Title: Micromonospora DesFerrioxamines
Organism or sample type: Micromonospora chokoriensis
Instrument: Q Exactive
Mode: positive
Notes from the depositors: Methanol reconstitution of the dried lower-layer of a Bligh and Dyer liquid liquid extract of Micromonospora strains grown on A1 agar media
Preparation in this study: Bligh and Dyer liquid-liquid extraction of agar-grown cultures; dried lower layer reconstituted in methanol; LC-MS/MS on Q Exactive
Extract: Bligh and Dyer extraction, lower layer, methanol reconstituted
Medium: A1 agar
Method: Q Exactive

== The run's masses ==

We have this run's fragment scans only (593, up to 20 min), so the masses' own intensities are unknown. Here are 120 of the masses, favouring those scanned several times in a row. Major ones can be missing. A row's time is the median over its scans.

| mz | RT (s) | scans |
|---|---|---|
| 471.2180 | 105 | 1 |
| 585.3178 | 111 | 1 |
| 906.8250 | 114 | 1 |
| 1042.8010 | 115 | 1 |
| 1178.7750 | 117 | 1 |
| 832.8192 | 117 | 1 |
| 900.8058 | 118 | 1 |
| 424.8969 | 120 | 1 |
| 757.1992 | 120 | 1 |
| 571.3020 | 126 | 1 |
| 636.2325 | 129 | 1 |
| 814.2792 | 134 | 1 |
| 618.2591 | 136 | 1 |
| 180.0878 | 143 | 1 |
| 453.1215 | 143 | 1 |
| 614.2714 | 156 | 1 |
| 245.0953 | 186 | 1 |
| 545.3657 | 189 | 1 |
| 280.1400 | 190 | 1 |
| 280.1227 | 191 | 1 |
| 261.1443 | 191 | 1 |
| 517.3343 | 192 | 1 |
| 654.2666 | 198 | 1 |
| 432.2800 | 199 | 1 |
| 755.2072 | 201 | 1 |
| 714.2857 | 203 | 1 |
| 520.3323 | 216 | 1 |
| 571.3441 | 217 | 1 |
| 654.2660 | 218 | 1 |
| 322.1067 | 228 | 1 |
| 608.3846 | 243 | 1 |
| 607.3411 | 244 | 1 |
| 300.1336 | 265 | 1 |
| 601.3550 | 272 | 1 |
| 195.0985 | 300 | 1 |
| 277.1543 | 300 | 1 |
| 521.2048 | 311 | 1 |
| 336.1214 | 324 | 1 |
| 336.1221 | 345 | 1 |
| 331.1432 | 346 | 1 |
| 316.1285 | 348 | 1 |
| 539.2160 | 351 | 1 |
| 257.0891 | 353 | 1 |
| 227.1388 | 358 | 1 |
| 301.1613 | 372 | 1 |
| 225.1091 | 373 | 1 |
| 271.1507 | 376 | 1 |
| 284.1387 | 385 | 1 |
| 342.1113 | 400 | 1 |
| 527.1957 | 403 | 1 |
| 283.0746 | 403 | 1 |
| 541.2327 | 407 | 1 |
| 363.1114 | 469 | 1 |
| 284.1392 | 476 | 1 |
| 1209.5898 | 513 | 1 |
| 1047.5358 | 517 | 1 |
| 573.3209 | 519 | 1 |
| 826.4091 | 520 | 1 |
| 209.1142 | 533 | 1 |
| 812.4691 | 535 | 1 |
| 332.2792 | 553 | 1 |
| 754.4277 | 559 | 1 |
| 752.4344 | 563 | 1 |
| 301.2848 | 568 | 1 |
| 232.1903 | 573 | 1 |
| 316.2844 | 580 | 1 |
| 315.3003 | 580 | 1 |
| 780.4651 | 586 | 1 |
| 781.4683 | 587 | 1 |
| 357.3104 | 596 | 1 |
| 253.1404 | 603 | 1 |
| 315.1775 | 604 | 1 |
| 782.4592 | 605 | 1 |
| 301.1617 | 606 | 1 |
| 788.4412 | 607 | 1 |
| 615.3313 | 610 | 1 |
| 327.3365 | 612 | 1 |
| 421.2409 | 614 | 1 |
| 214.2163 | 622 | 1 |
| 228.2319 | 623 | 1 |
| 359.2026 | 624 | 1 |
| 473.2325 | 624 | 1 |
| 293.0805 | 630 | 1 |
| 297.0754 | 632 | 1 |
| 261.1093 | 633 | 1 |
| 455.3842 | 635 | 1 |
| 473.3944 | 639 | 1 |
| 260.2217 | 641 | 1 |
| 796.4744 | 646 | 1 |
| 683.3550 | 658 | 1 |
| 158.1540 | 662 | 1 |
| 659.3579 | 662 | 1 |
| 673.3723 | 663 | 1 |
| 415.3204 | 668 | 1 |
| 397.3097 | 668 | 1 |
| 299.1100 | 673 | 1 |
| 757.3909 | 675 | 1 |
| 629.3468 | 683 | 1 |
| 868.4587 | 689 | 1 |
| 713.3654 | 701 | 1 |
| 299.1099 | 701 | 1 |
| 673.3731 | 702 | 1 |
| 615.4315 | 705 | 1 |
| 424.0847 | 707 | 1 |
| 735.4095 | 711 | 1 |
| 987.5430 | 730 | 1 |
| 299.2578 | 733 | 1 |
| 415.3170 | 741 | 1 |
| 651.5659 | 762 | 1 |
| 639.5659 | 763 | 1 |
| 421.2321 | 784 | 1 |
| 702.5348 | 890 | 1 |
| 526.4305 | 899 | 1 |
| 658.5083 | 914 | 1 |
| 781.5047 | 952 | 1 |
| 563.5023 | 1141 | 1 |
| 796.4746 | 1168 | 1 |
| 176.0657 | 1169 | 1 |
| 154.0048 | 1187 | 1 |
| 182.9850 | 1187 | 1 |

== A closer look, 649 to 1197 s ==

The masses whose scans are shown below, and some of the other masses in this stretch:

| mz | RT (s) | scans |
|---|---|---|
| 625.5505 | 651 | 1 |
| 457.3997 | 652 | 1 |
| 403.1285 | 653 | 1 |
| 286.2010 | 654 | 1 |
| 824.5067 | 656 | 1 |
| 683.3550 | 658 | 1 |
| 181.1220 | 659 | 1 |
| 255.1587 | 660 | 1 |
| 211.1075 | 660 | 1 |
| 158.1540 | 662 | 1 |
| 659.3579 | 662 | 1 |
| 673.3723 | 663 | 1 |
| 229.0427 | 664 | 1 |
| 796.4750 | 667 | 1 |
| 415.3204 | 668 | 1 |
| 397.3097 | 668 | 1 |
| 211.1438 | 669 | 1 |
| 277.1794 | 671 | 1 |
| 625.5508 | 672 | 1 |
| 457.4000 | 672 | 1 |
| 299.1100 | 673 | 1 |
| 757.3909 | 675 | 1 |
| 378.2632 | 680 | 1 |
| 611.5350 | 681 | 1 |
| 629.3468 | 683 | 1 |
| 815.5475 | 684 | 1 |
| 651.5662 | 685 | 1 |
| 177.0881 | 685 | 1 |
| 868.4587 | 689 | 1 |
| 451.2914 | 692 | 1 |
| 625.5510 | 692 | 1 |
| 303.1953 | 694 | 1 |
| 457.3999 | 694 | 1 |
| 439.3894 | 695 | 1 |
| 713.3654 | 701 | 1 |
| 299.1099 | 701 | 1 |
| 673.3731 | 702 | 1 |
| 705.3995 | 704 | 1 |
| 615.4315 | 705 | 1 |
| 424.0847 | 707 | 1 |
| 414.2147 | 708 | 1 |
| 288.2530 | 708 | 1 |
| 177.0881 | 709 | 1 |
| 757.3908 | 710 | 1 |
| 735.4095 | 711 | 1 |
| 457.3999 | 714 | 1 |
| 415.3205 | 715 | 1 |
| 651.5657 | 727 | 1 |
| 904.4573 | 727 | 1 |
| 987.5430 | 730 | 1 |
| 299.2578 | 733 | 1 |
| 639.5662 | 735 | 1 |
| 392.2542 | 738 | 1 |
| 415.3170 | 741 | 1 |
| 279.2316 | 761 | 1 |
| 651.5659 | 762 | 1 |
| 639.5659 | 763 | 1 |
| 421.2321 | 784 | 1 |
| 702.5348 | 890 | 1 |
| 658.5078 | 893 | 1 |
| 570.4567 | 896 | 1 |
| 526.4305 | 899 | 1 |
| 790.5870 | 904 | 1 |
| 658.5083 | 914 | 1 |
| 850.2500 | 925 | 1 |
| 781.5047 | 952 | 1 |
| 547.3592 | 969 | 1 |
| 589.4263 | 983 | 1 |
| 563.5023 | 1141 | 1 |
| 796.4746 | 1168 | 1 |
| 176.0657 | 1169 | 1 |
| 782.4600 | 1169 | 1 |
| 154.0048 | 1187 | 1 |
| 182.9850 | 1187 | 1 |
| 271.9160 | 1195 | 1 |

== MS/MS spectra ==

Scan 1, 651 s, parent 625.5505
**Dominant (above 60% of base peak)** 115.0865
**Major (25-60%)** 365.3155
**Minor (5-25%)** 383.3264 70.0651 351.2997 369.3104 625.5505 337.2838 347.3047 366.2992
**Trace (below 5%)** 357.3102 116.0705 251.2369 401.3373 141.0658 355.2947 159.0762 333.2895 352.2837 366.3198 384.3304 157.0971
Likely formula C37H72N2O5 ([M+H]+, ion C37H73N2O5+). Likely class: Carboxylic acids and derivatives.
Candidates for C37H72N2O5 [M+H]+, with the chance of each:
  Ornithine-containing lipid, CC(C)CCCCCCCCCCCC(=O)OC(CCCCCCCCCCCC(C)C)CC(=O)NC(CCCN)C(=O)O: 0.19
  CCCCCCCCCCCCCCC(CC(=O)NC(CCCN)C(=O)O)OC(=O)CCCCCCCCCCCC(C)C (in silico): 0.05
  something else: 0.76
Peak formulas, by exact mass:
  70.0651 = C4H8N+
  115.0865 = C5H11N2O+
  116.0705 = C5H10NO2+
  251.2369 = C17H31O+
  351.2997 = C21H39N2O2+
  357.3102 = C20H41N2O3+
  365.3155 = C22H41N2O2+
  366.2992 = C22H40NO3+
  369.3104 = C21H41N2O3+
  383.3264 = C22H43N2O3+
  625.5505 = C37H73N2O5+ precursor

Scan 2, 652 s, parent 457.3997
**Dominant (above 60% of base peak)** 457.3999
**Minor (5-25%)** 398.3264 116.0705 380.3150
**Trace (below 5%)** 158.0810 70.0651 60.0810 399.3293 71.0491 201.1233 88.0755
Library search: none. Ranked ion formulas (unconfirmed): C26H53N2O4+, score 0.77. Top candidate: [M+H]+ of C26H52N2O4. Under C26H53N2O4+: fragment formulas: 398.3264 C23H44NO4+, 380.3150 C23H42NO3+, 201.1233 C9H17N2O3+, 158.0810 C7H12NO3+, 116.0705 C5H10NO2+, 88.0755 C4H10NO+, 71.0491 C4H7O+, 70.0651 C4H8N+, 60.0810 C3H10N+. Mass differences fit C3H9N to 398.3264.

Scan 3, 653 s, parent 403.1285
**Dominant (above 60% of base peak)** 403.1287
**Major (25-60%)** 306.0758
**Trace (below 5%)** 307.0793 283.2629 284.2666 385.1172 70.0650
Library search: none. Ranked ion formulas (unconfirmed): C23H19N2O5+, score 0.67. Top candidate: [M+H]+ of C23H18N2O5.

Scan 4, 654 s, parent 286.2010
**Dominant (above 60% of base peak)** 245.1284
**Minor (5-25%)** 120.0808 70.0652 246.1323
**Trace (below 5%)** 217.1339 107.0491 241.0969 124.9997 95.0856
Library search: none. No confident formula. Low-mass fragments fit 70.0652 C4H8N+.

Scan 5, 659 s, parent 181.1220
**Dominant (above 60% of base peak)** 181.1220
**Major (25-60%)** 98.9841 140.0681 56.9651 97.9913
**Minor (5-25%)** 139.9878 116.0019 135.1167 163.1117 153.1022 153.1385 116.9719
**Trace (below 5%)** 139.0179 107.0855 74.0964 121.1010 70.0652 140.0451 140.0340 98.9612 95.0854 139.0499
Tentative composition C11H17O2+. Some main peaks are unassigned, so the spectrum may be mixed.

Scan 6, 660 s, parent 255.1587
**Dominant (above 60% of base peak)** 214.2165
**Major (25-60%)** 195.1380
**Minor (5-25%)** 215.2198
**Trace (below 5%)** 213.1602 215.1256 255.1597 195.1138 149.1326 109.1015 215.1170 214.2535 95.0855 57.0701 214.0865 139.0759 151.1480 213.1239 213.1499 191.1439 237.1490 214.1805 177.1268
The ion is C14H23O4+. This scan alone may not settle the call. Some main peaks are unassigned, so the spectrum may be mixed.

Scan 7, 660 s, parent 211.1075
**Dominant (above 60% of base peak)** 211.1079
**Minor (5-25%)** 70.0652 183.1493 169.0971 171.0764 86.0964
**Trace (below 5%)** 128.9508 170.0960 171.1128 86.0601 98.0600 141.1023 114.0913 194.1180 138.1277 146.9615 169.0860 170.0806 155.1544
Tentative composition C10H15N2O3+.
Candidates for C10H14N2O3 [M+H]+, with the chance of each:
  Cyclic-Pro-hyp, O=C1C2CC(O)CN2C(=O)C2CCCN12: 0.10
  something else: 0.90
Peak formulas, by exact mass:
  70.0652 = C4H8N+
  86.0601 = C4H8NO+
  86.0964 = C5H12N+
  98.0600 = C5H8NO+
  114.0913 = C6H12NO+ (C4H3NO2 lost)
  141.1023 = C7H13N2O+ (C3H2O2 lost)
  169.0860 = C9H13O3+ (CH2N2 lost)
  169.0971 = C8H13N2O2+ (C2H2O lost)
  170.0806 = C8H12NO3+ (C2H3N lost)
  171.0764 = C7H11N2O3+ (C3H4 lost)
  211.1079 = C10H15N2O3+ precursor

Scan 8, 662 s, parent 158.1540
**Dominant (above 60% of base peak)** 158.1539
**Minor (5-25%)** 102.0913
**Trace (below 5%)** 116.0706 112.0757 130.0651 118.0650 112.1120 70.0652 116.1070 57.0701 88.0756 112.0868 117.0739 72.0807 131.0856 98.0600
Likely formula C9H19NO ([M+H]+, ion C9H20NO+).
Peak formulas, by exact mass:
  57.0701 = C4H9+
  70.0652 = C4H8N+ (C5H12O lost)
  72.0807 = C4H10N+ (C5H10O lost)
  88.0756 = C4H10NO+ (C5H10 lost)
  102.0913 = C5H12NO+ (C4H8 lost)
  112.1120 = C7H14N+ (C2H6O lost)
  116.1070 = C6H14NO+ (C3H6 lost)
  158.1539 = C9H20NO+ precursor

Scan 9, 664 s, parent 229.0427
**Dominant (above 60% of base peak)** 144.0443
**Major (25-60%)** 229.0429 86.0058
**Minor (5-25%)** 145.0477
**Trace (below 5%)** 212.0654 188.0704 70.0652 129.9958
Likely Indothiazinone, O=C(c1nccs1)c1c[nH]c2ccccc12 (C12H8N2OS, [M+H]+). Likely class: Indoles and derivatives.
Candidates for C12H8N2OS [M+H]+, with the chance of each:
  Indothiazinone, O=C(c1nccs1)c1c[nH]c2ccccc12: 0.80
  something else: 0.20
Peak formulas, by exact mass:
  86.0058 = C3H4NS+
  144.0443 = C9H6NO+ (C3H3NS lost)
  229.0429 = C12H9N2OS+ precursor

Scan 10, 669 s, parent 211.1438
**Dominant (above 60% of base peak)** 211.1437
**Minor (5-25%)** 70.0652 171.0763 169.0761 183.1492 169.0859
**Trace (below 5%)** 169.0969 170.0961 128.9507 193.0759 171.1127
Likely formula C11H18N2O2 ([M+H]+, ion C11H19N2O2+).

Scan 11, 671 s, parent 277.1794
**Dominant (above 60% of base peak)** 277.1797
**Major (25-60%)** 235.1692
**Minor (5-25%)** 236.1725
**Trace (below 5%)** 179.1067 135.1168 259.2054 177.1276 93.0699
Likely formula C17H24O3 ([M+H]+, ion C17H25O3+).
Candidates for C17H24O3 [M+H]+, with the chance of each:
  (3,6-ditert-butyl-2-formylphenyl) acetate, CC(=O)Oc1c(C(C)(C)C)ccc(C(C)(C)C)c1C=O: 0.09
  (2,6-ditert-butyl-4-formylphenyl) acetate, CC(=O)Oc1c(C(C)(C)C)cc(C=O)cc1C(C)(C)C: 0.04
  CC(=O)OC=C1C=C(C(C)(C)C)C(=O)C(C(C)(C)C)=C1: 0.03
  something else: 0.84
Peak formulas, by exact mass:
  235.1692 = C15H23O2+ (C2H2O lost)
  277.1797 = C17H25O3+ precursor

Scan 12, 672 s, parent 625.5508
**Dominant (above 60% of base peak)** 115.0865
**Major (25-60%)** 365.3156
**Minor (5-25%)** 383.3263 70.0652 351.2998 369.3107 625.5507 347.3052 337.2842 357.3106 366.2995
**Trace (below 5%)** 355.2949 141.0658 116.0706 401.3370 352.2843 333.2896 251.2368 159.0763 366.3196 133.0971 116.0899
Likely formula C37H72N2O5 ([M+H]+, ion C37H73N2O5+). Likely class: Carboxylic acids and derivatives.
Candidates for C37H72N2O5 [M+H]+, with the chance of each:
  Ornithine-containing lipid, CC(C)CCCCCCCCCCCC(=O)OC(CCCCCCCCCCCC(C)C)CC(=O)NC(CCCN)C(=O)O: 0.19
  CCCCCCCCCCCCCCC(CC(=O)NC(CCCN)C(=O)O)OC(=O)CCCCCCCCCCCC(C)C (in silico): 0.05
  something else: 0.76
Peak formulas, by exact mass:
  70.0652 = C4H8N+
  115.0865 = C5H11N2O+
  116.0706 = C5H10NO2+
  141.0658 = C6H9N2O2+
  337.2842 = C20H37N2O2+
  351.2998 = C21H39N2O2+
  355.2949 = C20H39N2O3+
  357.3106 = C20H41N2O3+
  365.3156 = C22H41N2O2+
  366.2995 = C22H40NO3+
  369.3107 = C21H41N2O3+
  383.3263 = C22H43N2O3+
  625.5507 = C37H73N2O5+ precursor

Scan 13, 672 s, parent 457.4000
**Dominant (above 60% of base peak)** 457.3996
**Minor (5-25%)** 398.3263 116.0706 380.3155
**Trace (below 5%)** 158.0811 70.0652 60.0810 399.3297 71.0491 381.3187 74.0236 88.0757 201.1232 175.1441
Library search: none. Ranked ion formulas (unconfirmed): C26H53N2O4+, score 0.47. Mass differences fit C3H9N to 398.3263. Low-mass fragments fit 158.0811 C7H12NO3+, 116.0706 C5H10NO2+, 71.0491 C4H7O+, 70.0652 C4H8N+, 60.0810 C3H10N+.

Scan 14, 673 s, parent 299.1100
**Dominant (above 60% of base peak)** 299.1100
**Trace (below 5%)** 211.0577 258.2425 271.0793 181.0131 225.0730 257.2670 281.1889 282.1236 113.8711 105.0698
[M+Na]+ of C12H20O7; best candidate, uncertain: Triethyl citrate, CCOC(=O)CC(O)(CC(=O)OCC)C(=O)OCC. Likely class: Carboxylic acids and derivatives.
Candidates for C12H20O7 [M+Na]+, with the chance of each:
  Triethyl citrate, CCOC(=O)CC(O)(CC(=O)OCC)C(=O)OCC: 0.62
  something else: 0.38
Peak formulas, by exact mass:
  105.0698 = C8H9+
  211.0577 = C8H12NaO5+ (C4H8O2 lost)
  225.0730 = C9H14NaO5+ (C3H6O2 lost)
  271.0793 = C10H16NaO7+ (C2H4 lost)
  299.1100 = C12H20NaO7+ precursor

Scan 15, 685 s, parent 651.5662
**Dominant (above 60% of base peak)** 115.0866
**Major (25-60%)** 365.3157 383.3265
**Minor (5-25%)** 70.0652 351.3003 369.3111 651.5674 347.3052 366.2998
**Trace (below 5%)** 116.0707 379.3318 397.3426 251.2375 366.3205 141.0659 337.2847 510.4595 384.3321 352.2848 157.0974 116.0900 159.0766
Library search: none. Ranked ion formulas (unconfirmed): C39H75N2O5+, score 0.75. Under C39H75N2O5+: assigned product ions: 397.3426 C23H45N2O3+, 383.3265 C22H43N2O3+, 379.3318 C23H43N2O2+, 369.3111 C21H41N2O3+, 366.2998 C22H40NO3+, 365.3157 C22H41N2O2+, 351.3003 C21H39N2O2+, 347.3052 C22H39N2O+, 251.2375 C17H31O+, 116.0707 C5H10NO2+, 115.0866 C5H11N2O+, 70.0652 C4H8N+.

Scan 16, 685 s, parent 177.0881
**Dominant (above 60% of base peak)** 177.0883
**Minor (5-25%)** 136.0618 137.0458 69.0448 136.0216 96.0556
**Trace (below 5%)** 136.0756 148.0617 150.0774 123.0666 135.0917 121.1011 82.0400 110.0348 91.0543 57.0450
Tentative composition C7H9N6+.
Peak formulas, by exact mass:
  69.0448 = C3H5N2+
  82.0400 = C3H4N3+ (C4H5N3 lost)
  96.0556 = C4H6N3+ (C3H3N3 lost)
  123.0666 = C5H7N4+ (C2H2N2 lost)
  136.0618 = C5H6N5+ (C2H3N lost)
  148.0617 = C6H6N5+ (CH3N lost)
  150.0774 = C6H8N5+ (HCN lost)
  177.0883 = C7H9N6+ precursor

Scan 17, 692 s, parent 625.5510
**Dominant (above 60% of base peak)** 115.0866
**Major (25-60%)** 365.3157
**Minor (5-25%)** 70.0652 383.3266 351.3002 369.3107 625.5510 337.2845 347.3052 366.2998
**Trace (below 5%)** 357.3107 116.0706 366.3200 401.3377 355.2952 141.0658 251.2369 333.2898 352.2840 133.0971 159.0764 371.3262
Likely formula C37H72N2O5 ([M+H]+, ion C37H73N2O5+). Likely class: Carboxylic acids and derivatives.
Candidates for C37H72N2O5 [M+H]+, with the chance of each:
  Ornithine-containing lipid, CC(C)CCCCCCCCCCCC(=O)OC(CCCCCCCCCCCC(C)C)CC(=O)NC(CCCN)C(=O)O: 0.19
  CCCCCCCCCCCCCCC(CC(=O)NC(CCCN)C(=O)O)OC(=O)CCCCCCCCCCCC(C)C (in silico): 0.05
  something else: 0.76
Peak formulas, by exact mass:
  70.0652 = C4H8N+
  115.0866 = C5H11N2O+
  116.0706 = C5H10NO2+
  337.2845 = C20H37N2O2+
  351.3002 = C21H39N2O2+
  355.2952 = C20H39N2O3+
  357.3107 = C20H41N2O3+
  365.3157 = C22H41N2O2+
  366.2998 = C22H40NO3+
  369.3107 = C21H41N2O3+
  383.3266 = C22H43N2O3+
  401.3377 = C22H45N2O4+
  625.5510 = C37H73N2O5+ precursor

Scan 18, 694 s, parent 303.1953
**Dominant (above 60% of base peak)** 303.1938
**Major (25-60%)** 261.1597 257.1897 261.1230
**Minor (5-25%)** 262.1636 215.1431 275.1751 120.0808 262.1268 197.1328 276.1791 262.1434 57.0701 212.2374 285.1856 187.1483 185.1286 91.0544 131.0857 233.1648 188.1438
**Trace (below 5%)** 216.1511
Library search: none. No confident formula. Mass differences fit H2O to 285.1856, CH2O2 to 257.1897. Low-mass fragments fit 131.0857 C10H11+, 91.0544 C7H7+, 57.0701 C4H9+.

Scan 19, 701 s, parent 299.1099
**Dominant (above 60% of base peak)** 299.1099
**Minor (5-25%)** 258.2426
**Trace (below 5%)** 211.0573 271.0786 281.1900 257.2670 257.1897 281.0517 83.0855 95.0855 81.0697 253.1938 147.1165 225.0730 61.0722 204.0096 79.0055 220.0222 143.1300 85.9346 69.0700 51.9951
Tentative composition C12H20NaO7+.

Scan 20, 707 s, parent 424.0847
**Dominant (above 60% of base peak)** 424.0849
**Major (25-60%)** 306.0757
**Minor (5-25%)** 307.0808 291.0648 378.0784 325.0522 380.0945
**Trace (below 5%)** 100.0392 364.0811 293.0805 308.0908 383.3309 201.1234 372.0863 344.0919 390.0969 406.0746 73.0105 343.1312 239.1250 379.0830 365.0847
Likely iron adduct ion: FeC15H28O8S+.

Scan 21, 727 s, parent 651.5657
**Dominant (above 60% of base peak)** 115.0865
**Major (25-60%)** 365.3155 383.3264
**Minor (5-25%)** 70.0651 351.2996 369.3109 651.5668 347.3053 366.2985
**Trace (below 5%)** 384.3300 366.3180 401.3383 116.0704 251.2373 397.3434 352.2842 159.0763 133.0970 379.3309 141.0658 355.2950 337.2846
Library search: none. Ranked ion formulas (unconfirmed): C39H75N2O5+, score 0.64. Under C39H75N2O5+: assigned ions: 401.3383 C22H45N2O4+, 383.3264 C22H43N2O3+, 369.3109 C21H41N2O3+, 365.3155 C22H41N2O2+, 351.2996 C21H39N2O2+, 347.3053 C22H39N2O+, 251.2373 C17H31O+, 116.0704 C5H10NO2+, 115.0865 C5H11N2O+, 70.0651 C4H8N+.

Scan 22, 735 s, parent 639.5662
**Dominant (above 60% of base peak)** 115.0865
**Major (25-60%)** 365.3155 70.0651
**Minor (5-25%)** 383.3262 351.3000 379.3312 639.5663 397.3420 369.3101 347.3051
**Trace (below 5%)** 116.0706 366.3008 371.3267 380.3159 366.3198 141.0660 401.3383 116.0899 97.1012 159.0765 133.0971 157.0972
[M+H]+ of C38H74N2O5; a weak lead is CCCCCCCCCCCCCC(=O)OC(CCCCCCCCCC)CCCCCCCC(=O)NC(CCCN)C(=O)O or something close to it. Likely class: Carboxylic acids and derivatives.
Peak formulas, by exact mass:
  70.0651 = C4H8N+
  115.0865 = C5H11N2O+
  116.0706 = C5H10NO2+
  347.3051 = C22H39N2O+
  351.3000 = C21H39N2O2+
  365.3155 = C22H41N2O2+
  366.3008 = C22H40NO3+
  369.3101 = C21H41N2O3+
  379.3312 = C23H43N2O2+
  383.3262 = C22H43N2O3+
  397.3420 = C23H45N2O3+
  639.5663 = C38H75N2O5+ precursor

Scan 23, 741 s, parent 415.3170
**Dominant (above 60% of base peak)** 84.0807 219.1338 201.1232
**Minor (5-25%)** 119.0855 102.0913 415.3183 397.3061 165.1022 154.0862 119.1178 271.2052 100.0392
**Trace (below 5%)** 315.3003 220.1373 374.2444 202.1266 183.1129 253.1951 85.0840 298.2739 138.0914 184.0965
Tentative composition C22H43N2O5+.
Peak formulas, by exact mass:
  84.0807 = C5H10N+
  100.0392 = C4H6NO2+
  102.0913 = C5H12NO+
  119.0855 = C9H11+
  119.1178 = C5H15N2O+
  154.0862 = C8H12NO2+
  165.1022 = C9H13N2O+
  201.1232 = C9H17N2O3+
  219.1338 = C9H19N2O4+
  271.2052 = C19H27O+
  315.3003 = C18H39N2O2+
  397.3061 = C22H41N2O4+ (H2O lost)
  415.3183 = C22H43N2O5+ precursor

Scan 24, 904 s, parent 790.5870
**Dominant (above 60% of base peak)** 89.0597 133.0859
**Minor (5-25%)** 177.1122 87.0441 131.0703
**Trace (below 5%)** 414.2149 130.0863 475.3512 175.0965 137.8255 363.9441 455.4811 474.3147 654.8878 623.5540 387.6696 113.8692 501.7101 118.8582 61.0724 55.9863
Tentative composition C39H84NO14+.
Candidates for C39H80O14 [M+NH4]+, with the chance of each:
  CCCCCCCCCCCCCOCCOCCOCCOCCOCCOCCOCCOCCOCCOCCOCCOCCOCCO: 0.47
  something else: 0.53
Peak formulas, by exact mass:
  87.0441 = C4H7O2+
  89.0597 = C4H9O2+
  131.0703 = C6H11O3+
  133.0859 = C6H13O3+
  177.1122 = C8H17O4+

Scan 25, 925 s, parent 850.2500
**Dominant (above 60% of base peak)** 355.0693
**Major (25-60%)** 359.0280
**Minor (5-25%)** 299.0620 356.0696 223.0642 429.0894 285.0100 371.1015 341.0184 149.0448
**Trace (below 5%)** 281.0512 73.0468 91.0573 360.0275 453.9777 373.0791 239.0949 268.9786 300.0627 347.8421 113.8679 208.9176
Reads as siloxane background ion.

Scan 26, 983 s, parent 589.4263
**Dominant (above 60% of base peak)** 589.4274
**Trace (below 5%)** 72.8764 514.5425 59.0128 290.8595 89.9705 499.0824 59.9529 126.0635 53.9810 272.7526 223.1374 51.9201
Tentative composition C30H62NaO9+. This ion alone may not settle the call.

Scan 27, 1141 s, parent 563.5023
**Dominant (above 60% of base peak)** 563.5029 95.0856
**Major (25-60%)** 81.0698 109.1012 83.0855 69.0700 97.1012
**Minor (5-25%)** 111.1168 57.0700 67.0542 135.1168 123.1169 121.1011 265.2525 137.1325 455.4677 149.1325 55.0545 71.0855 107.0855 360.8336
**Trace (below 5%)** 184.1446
Likely formula C36H68O5 ([M+H-H2O]+, ion C36H67O4+). Likely class: Glycerolipids.
Peak formulas, by exact mass:
  55.0545 = C4H7+
  57.0700 = C4H9+
  67.0542 = C5H7+
  69.0700 = C5H9+
  71.0855 = C5H11+
  81.0698 = C6H9+
  83.0855 = C6H11+
  95.0856 = C7H11+
  97.1012 = C7H13+
  107.0855 = C8H11+
  109.1012 = C8H13+
  111.1168 = C8H15+
  121.1011 = C9H13+
  123.1169 = C9H15+
  135.1168 = C10H15+
  137.1325 = C10H17+
  149.1325 = C11H17+
  265.2525 = C18H33O+
  563.5029 = C36H67O4+ precursor

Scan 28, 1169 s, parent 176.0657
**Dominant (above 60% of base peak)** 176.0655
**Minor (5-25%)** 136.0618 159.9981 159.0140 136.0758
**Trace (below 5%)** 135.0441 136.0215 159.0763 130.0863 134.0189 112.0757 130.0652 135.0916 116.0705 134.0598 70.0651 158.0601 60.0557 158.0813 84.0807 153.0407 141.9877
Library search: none. No confident formula. Mass differences fit C3H6 to 134.0189.

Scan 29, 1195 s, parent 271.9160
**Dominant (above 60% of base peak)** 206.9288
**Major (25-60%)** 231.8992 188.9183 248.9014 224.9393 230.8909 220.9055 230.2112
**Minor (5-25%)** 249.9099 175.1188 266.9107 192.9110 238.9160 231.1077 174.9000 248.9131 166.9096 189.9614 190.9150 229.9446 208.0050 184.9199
Reads as inorganic or metal-containing ion.

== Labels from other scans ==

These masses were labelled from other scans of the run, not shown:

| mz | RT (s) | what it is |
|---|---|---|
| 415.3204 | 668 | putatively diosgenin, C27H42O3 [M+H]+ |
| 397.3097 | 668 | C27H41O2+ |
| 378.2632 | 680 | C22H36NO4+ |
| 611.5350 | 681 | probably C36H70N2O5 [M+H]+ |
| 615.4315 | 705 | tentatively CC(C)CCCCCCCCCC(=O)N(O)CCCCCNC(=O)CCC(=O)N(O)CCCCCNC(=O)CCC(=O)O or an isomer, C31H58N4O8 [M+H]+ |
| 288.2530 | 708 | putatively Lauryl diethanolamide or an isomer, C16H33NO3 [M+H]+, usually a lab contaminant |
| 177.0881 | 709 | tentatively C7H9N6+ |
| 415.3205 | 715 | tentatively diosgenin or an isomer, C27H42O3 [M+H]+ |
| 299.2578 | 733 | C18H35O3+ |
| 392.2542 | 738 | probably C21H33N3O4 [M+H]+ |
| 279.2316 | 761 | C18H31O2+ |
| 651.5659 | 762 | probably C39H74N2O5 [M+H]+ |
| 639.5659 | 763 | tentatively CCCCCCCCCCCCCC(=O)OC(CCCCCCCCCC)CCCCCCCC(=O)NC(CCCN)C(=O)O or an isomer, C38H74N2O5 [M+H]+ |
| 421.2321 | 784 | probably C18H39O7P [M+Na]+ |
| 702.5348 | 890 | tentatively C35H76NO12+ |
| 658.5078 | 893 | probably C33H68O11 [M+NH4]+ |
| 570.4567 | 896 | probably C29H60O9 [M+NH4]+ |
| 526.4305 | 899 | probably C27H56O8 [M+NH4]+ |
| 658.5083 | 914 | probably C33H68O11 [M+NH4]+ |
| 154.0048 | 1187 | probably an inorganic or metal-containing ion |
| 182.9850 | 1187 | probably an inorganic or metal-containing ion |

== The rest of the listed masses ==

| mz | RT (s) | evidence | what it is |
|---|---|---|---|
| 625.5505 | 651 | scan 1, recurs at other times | probably C37H72N2O5 [M+H]+ (perhaps background, or a peak's tail) |
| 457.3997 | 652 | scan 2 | unknown |
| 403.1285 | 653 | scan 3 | unknown |
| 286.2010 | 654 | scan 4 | unknown |
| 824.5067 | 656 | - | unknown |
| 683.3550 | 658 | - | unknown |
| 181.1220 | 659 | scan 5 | tentatively C11H17O2+ (the spectrum may be mixed) |
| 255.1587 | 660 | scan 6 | probably C14H23O4+ (the spectrum may be mixed) |
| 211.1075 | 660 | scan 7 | tentatively C10H15N2O3+ |
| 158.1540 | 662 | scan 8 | probably C9H19NO [M+H]+ |
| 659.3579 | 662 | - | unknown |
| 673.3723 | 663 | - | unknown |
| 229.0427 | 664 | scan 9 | likely Indothiazinone, C12H8N2OS [M+H]+ |
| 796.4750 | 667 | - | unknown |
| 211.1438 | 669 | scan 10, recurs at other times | probably C11H18N2O2 [M+H]+ (perhaps background, or a peak's tail) |
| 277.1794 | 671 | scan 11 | probably C17H24O3 [M+H]+ |
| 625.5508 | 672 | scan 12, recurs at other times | probably C37H72N2O5 [M+H]+ (perhaps background, or a peak's tail) |
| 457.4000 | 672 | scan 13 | unknown |
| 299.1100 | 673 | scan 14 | tentatively Triethyl citrate, C12H20O7 [M+Na]+, usually a lab contaminant |
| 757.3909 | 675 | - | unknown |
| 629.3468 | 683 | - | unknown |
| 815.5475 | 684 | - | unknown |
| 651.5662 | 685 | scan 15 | unknown |
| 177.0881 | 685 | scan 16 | tentatively C7H9N6+ |
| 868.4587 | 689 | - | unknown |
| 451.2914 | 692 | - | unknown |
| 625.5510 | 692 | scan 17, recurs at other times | probably C37H72N2O5 [M+H]+ (perhaps background, or a peak's tail) |
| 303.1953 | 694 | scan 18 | unknown |
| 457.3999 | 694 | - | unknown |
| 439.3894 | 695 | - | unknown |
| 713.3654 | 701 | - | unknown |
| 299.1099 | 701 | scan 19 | tentatively C12H20NaO7+ |
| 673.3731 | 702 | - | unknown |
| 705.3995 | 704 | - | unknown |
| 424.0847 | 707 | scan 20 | probably an iron adduct ion |
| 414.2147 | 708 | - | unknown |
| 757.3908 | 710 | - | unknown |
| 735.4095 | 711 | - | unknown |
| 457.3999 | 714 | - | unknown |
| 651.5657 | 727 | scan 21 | unknown |
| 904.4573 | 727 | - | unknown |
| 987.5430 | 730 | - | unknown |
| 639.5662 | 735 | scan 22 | tentatively CCCCCCCCCCCCCC(=O)OC(CCCCCCCCCC)CCCCCCCC(=O)NC(CCCN)C(=O)O or an isomer, C38H74N2O5 [M+H]+ |
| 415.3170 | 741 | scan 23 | tentatively C22H43N2O5+ |
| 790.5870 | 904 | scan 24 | tentatively C39H84NO14+ |
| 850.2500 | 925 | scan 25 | probably a siloxane background ion |
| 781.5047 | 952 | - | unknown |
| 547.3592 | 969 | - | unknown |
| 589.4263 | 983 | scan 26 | tentatively C30H62NaO9+ |
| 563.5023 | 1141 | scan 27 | probably C36H68O5 [M+H-H2O]+ |
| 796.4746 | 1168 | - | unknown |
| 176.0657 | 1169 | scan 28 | unknown |
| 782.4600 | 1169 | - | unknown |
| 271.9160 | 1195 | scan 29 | probably an inorganic or metal-containing ion |